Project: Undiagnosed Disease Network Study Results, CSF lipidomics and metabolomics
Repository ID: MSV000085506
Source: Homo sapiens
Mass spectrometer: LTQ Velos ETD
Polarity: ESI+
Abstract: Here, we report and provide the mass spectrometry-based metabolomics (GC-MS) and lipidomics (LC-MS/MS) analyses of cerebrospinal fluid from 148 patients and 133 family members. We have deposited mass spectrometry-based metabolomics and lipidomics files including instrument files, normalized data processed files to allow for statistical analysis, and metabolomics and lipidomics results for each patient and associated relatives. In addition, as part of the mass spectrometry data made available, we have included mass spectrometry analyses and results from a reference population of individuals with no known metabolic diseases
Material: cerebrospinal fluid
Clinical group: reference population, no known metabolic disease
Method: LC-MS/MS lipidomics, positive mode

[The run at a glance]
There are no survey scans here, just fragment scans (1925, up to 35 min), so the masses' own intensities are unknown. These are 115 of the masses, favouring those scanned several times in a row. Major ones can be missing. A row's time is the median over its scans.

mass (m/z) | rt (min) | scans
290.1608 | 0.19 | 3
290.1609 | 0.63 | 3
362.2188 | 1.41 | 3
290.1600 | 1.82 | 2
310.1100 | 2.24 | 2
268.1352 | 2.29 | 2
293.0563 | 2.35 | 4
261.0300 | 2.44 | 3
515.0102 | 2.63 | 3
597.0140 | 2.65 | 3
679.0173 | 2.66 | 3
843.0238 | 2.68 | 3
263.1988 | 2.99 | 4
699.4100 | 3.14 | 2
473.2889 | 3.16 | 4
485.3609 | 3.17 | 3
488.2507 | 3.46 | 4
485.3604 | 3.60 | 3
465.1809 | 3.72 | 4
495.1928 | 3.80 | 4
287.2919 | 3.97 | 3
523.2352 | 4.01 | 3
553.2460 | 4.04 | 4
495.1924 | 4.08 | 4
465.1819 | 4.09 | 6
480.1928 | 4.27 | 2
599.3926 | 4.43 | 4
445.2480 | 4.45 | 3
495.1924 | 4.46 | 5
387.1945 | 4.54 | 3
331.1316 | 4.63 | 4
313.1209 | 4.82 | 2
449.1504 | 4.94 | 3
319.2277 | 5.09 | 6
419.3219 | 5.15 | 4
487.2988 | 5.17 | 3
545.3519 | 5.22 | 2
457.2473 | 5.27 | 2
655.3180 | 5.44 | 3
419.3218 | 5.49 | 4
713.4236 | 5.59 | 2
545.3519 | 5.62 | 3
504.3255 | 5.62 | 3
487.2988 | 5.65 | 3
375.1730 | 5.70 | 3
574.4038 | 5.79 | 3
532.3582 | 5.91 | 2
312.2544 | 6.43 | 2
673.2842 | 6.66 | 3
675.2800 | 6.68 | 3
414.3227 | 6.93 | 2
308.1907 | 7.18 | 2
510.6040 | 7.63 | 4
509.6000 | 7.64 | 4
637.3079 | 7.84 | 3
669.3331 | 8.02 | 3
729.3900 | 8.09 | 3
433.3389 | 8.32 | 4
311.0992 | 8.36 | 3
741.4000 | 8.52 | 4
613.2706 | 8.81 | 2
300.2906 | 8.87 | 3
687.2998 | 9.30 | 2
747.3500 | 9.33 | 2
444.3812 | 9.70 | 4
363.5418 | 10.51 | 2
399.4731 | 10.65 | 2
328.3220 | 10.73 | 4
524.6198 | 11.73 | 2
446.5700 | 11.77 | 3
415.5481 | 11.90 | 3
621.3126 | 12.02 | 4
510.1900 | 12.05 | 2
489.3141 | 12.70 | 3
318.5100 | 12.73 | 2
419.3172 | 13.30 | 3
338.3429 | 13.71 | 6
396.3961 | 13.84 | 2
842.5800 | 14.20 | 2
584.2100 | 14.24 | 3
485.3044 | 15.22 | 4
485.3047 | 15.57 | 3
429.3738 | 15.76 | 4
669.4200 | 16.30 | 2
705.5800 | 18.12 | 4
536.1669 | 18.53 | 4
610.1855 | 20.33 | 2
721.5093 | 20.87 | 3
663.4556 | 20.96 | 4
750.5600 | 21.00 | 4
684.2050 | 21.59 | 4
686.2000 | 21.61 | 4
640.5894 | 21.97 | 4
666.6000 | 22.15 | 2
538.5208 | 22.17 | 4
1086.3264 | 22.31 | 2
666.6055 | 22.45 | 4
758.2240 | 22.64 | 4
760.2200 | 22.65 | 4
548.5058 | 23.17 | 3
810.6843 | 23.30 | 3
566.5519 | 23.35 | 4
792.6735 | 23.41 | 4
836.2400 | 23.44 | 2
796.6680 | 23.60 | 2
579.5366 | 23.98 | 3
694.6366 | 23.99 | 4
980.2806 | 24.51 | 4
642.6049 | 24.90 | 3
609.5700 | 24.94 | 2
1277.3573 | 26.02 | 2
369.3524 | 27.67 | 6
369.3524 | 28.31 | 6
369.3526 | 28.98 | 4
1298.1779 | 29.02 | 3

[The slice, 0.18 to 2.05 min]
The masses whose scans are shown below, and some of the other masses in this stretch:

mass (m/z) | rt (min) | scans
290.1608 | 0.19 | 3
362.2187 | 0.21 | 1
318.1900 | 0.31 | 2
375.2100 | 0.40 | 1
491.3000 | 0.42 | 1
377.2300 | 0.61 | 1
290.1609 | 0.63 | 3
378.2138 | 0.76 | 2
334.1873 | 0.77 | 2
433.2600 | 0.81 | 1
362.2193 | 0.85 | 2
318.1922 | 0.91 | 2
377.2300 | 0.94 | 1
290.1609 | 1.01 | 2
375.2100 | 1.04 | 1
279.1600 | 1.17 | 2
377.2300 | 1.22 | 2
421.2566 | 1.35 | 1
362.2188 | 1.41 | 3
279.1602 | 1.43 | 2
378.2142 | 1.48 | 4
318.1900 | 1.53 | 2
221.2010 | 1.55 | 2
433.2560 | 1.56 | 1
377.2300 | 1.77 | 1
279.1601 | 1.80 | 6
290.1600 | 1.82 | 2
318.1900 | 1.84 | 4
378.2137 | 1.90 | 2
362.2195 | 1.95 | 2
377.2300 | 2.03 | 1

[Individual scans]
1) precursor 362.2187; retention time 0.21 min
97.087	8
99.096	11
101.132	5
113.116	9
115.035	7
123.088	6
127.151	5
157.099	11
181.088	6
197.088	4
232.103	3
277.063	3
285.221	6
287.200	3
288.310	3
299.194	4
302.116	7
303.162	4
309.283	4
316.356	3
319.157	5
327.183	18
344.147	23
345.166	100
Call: Losses from the precursor: H2O + NH3 to 327.183. By mass alone: 101.132 C7H17+. No formula scored well. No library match.

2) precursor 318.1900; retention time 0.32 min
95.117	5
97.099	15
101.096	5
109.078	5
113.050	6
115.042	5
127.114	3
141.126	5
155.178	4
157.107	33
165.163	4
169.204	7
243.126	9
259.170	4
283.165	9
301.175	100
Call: Ion formula C15H28NO6+; adduct and structure open. This scan alone may not settle the call. Much of the strong signal is not assigned to this ion.

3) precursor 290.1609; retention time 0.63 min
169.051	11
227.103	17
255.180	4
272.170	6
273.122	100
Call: Ion formula C13H24NO6+; adduct and structure open. This scan alone may not settle the call.

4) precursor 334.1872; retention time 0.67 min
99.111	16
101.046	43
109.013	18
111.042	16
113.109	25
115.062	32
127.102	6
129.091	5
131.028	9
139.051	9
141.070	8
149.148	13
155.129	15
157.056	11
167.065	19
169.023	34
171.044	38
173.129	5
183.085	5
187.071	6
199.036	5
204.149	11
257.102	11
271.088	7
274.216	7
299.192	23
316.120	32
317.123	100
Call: By mass alone: 141.070 C11H9+. No formula scored well. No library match.

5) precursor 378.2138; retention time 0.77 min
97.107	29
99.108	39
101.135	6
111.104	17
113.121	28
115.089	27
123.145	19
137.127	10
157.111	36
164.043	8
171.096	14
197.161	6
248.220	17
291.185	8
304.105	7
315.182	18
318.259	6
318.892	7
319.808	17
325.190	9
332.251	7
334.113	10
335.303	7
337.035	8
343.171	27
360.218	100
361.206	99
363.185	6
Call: Tentative composition C17H32NO8+. This scan alone may not settle the call.

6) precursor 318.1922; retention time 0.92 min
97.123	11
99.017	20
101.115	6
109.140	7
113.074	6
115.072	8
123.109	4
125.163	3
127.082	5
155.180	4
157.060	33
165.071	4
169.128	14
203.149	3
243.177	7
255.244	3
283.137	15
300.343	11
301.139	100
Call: Ion formula C15H28NO6+; adduct and structure open. This scan alone may not settle the call. Much of the strong signal is not assigned to this ion.

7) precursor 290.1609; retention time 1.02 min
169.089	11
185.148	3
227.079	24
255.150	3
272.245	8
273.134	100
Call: Ion C13H24NO6+, likely [M+NH4]+ of C13H20O6; structure open. This scan alone may not settle the call. Estimated probability 0.86.
Structure candidates for C13H20O6 [M+NH4]+, most likely first:
6,8-dioxotridecanedioic acid, O=C(O)CCCCC(=O)CC(=O)CCCCC(=O)O 0.04
CCC1CC(=O)OC(C)CC(=O)OC(C)CC(=O)O1 0.03
CC(C)(CC(=O)CC(=O)CC(C)(C)C(=O)O)C(=O)O (in silico) 0.03
not listed 0.90
Peaks:
273.134: C13H21O6+

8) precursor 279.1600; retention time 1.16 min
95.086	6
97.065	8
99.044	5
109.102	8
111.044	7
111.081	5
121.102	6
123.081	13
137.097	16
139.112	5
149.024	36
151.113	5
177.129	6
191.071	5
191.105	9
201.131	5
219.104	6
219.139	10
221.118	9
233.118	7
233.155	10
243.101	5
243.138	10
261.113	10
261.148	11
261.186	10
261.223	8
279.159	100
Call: Ion C16H23O4+, likely [M+H]+ of C16H22O4; structure open. Estimated probability 0.84.
Peaks:
95.086: C7H11+
97.065: C6H9O+
99.044: C5H7O2+
109.102: C8H13+
111.044: C6H7O2+
111.081: C7H11O+
121.102: C9H13+
123.081: C8H11O+
137.097: C9H13O+
139.112: C9H15O+
149.024: C8H5O3+
151.113: C10H15O+
177.129: C12H17O+
191.071: C11H11O3+
219.139: C14H19O2+
221.118: C13H17O3+
233.118: C14H17O3+
233.155: C15H21O2+
243.138: C16H19O2+
261.148: C16H21O3+
279.159: C16H23O4+ precursor

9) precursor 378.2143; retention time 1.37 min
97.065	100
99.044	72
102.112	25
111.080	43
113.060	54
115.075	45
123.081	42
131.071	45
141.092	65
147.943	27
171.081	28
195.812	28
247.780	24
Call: Tentative composition C17H32NO8+. This scan alone may not settle the call. Estimated probability 0.63.
Peaks:
97.065: C6H9O+
99.044: C5H7O2+
111.080: C7H11O+
113.060: C6H9O2+
115.075: C6H11O2+
123.081: C8H11O+
131.071: C6H11O3+
141.092: C8H13O2+
171.081: C12H11O+

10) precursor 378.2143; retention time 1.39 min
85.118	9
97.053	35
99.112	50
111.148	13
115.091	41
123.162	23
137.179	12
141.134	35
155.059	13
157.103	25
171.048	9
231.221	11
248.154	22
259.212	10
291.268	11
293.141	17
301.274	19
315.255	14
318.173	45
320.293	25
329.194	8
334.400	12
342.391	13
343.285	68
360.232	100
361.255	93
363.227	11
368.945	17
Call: Tentative composition C17H32NO8+. This scan alone may not settle the call. Much of the strong signal is not assigned to this ion.

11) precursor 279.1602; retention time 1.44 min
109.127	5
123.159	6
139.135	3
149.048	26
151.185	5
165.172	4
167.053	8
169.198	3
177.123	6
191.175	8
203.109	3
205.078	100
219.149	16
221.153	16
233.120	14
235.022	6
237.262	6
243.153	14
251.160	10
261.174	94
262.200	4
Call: Ion formula C16H23O4+; adduct and structure open. This scan alone may not settle the call. Much of the strong signal is not assigned to this ion.

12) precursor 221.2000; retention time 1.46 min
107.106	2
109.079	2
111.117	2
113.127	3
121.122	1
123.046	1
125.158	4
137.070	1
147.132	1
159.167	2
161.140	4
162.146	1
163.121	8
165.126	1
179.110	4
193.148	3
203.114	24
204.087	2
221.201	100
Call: By mass alone: 111.117 C8H15+. No formula scored well. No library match.

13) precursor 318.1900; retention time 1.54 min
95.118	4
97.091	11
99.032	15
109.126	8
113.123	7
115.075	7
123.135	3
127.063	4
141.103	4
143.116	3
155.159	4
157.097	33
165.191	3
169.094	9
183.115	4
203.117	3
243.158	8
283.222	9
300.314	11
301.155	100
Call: Ion formula C15H28NO6+; adduct and structure open. This scan alone may not settle the call.

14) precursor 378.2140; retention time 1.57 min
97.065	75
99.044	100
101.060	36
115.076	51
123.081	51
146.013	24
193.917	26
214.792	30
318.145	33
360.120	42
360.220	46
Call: Tentative composition C17H32NO8+. This scan alone may not settle the call. Estimated probability 0.71.
Peaks:
97.065: C6H9O+
99.044: C5H7O2+
101.060: C5H9O2+
115.076: C6H11O2+
123.081: C8H11O+

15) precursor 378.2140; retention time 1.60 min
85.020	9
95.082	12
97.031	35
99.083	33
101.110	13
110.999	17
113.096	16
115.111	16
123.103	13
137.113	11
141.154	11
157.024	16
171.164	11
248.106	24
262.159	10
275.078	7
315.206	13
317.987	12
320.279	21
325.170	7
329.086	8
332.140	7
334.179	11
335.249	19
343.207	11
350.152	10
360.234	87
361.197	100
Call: Tentative composition C17H32NO8+. This scan alone may not settle the call.

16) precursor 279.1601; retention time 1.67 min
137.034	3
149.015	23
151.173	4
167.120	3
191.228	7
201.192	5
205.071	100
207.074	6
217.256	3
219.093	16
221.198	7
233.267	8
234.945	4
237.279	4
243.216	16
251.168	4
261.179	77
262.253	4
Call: Ion formula C16H23O4+; adduct and structure open. This scan alone may not settle the call. Much of the strong signal is not assigned to this ion.

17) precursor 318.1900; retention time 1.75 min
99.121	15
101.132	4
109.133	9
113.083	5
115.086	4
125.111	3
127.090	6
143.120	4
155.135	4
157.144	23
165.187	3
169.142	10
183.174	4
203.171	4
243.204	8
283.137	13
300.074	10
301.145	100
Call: Ion formula C15H28NO6+; adduct and structure open. This scan alone may not settle the call. Much of the strong signal is not assigned to this ion.

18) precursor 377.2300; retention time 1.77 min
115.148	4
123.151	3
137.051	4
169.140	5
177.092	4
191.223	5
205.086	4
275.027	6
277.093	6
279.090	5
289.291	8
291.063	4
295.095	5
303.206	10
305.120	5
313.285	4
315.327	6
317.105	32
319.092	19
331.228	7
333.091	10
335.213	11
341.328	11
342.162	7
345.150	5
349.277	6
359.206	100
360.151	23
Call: Tentative composition C20H34NaO5+. This scan alone may not settle the call. Much of the strong signal is not assigned to this ion.

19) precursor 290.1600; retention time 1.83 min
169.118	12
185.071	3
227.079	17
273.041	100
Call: Ion formula C13H24NO6+; adduct and structure open. This scan alone may not settle the call. Much of the strong signal is not assigned to this ion.

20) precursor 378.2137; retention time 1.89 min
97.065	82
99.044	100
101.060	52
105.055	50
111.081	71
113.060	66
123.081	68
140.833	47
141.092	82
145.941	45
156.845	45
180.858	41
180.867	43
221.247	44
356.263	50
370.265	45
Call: Tentative composition C17H32NO8+. This scan alone may not settle the call. Estimated probability 0.68.
Peaks:
97.065: C6H9O+
99.044: C5H7O2+
101.060: C5H9O2+
105.055: C4H9O3+
111.081: C7H11O+
113.060: C6H9O2+
123.081: C8H11O+
141.092: C8H13O2+

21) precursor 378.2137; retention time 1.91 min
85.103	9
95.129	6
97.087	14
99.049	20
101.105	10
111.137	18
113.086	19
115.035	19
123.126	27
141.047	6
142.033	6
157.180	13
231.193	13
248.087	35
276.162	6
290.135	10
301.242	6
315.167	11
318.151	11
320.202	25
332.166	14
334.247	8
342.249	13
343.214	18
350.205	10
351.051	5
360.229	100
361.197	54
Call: Tentative composition C17H32NO8+. This scan alone may not settle the call.

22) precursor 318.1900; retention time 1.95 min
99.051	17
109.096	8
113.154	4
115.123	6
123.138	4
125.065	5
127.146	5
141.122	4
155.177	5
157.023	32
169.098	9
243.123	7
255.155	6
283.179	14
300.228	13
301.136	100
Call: Ion formula C15H28NO6+; adduct and structure open. This scan alone may not settle the call. Much of the strong signal is not assigned to this ion.

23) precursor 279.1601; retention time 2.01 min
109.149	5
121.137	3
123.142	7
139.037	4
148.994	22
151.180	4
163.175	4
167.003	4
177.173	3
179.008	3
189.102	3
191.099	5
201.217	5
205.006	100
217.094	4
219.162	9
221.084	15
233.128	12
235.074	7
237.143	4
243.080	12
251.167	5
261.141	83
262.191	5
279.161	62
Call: Ion formula C16H23O4+; adduct and structure open. This scan alone may not settle the call. Much of the strong signal is not assigned to this ion.

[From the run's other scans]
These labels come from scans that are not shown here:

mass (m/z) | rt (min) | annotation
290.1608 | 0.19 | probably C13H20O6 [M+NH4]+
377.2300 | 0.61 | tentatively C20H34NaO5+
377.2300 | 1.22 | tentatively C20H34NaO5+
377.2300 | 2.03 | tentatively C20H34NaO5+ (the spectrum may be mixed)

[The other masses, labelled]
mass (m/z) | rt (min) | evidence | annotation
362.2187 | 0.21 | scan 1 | unassigned
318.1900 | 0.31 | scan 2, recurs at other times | probably C15H28NO6+ (the spectrum may be mixed) (perhaps background, or a peak's tail)
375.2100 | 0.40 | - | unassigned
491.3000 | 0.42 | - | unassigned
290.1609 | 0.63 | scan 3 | probably C13H24NO6+
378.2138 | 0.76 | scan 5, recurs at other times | tentatively C17H32NO8+ (perhaps background, or a peak's tail)
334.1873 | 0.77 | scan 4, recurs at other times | unassigned (perhaps background, or a peak's tail)
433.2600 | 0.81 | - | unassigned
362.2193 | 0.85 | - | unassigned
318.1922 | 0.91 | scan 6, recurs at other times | probably C15H28NO6+ (the spectrum may be mixed) (perhaps background, or a peak's tail)
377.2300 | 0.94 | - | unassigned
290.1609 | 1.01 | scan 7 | probably C13H20O6 [M+NH4]+
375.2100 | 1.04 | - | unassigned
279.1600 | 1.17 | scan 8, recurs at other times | probably C16H22O4 [M+H]+ (perhaps background, or a peak's tail)
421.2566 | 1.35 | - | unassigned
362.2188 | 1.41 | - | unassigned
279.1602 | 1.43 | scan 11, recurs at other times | probably C16H23O4+ (the spectrum may be mixed) (perhaps background, or a peak's tail)
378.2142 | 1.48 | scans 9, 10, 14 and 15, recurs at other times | tentatively C17H32NO8+ (perhaps background, or a peak's tail)
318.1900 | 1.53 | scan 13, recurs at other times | probably C15H28NO6+ (perhaps background, or a peak's tail)
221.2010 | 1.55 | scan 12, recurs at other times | unassigned (perhaps background, or a peak's tail)
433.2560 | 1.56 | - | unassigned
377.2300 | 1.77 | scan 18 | tentatively C20H34NaO5+ (the spectrum may be mixed)
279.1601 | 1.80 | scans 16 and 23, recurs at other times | probably C16H23O4+ (the spectrum may be mixed) (perhaps background, or a peak's tail)
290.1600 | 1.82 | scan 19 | probably C13H24NO6+ (the spectrum may be mixed)
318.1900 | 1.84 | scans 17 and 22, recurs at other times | probably C15H28NO6+ (the spectrum may be mixed) (perhaps background, or a peak's tail)
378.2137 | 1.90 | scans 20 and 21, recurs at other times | tentatively C17H32NO8+ (perhaps background, or a peak's tail)
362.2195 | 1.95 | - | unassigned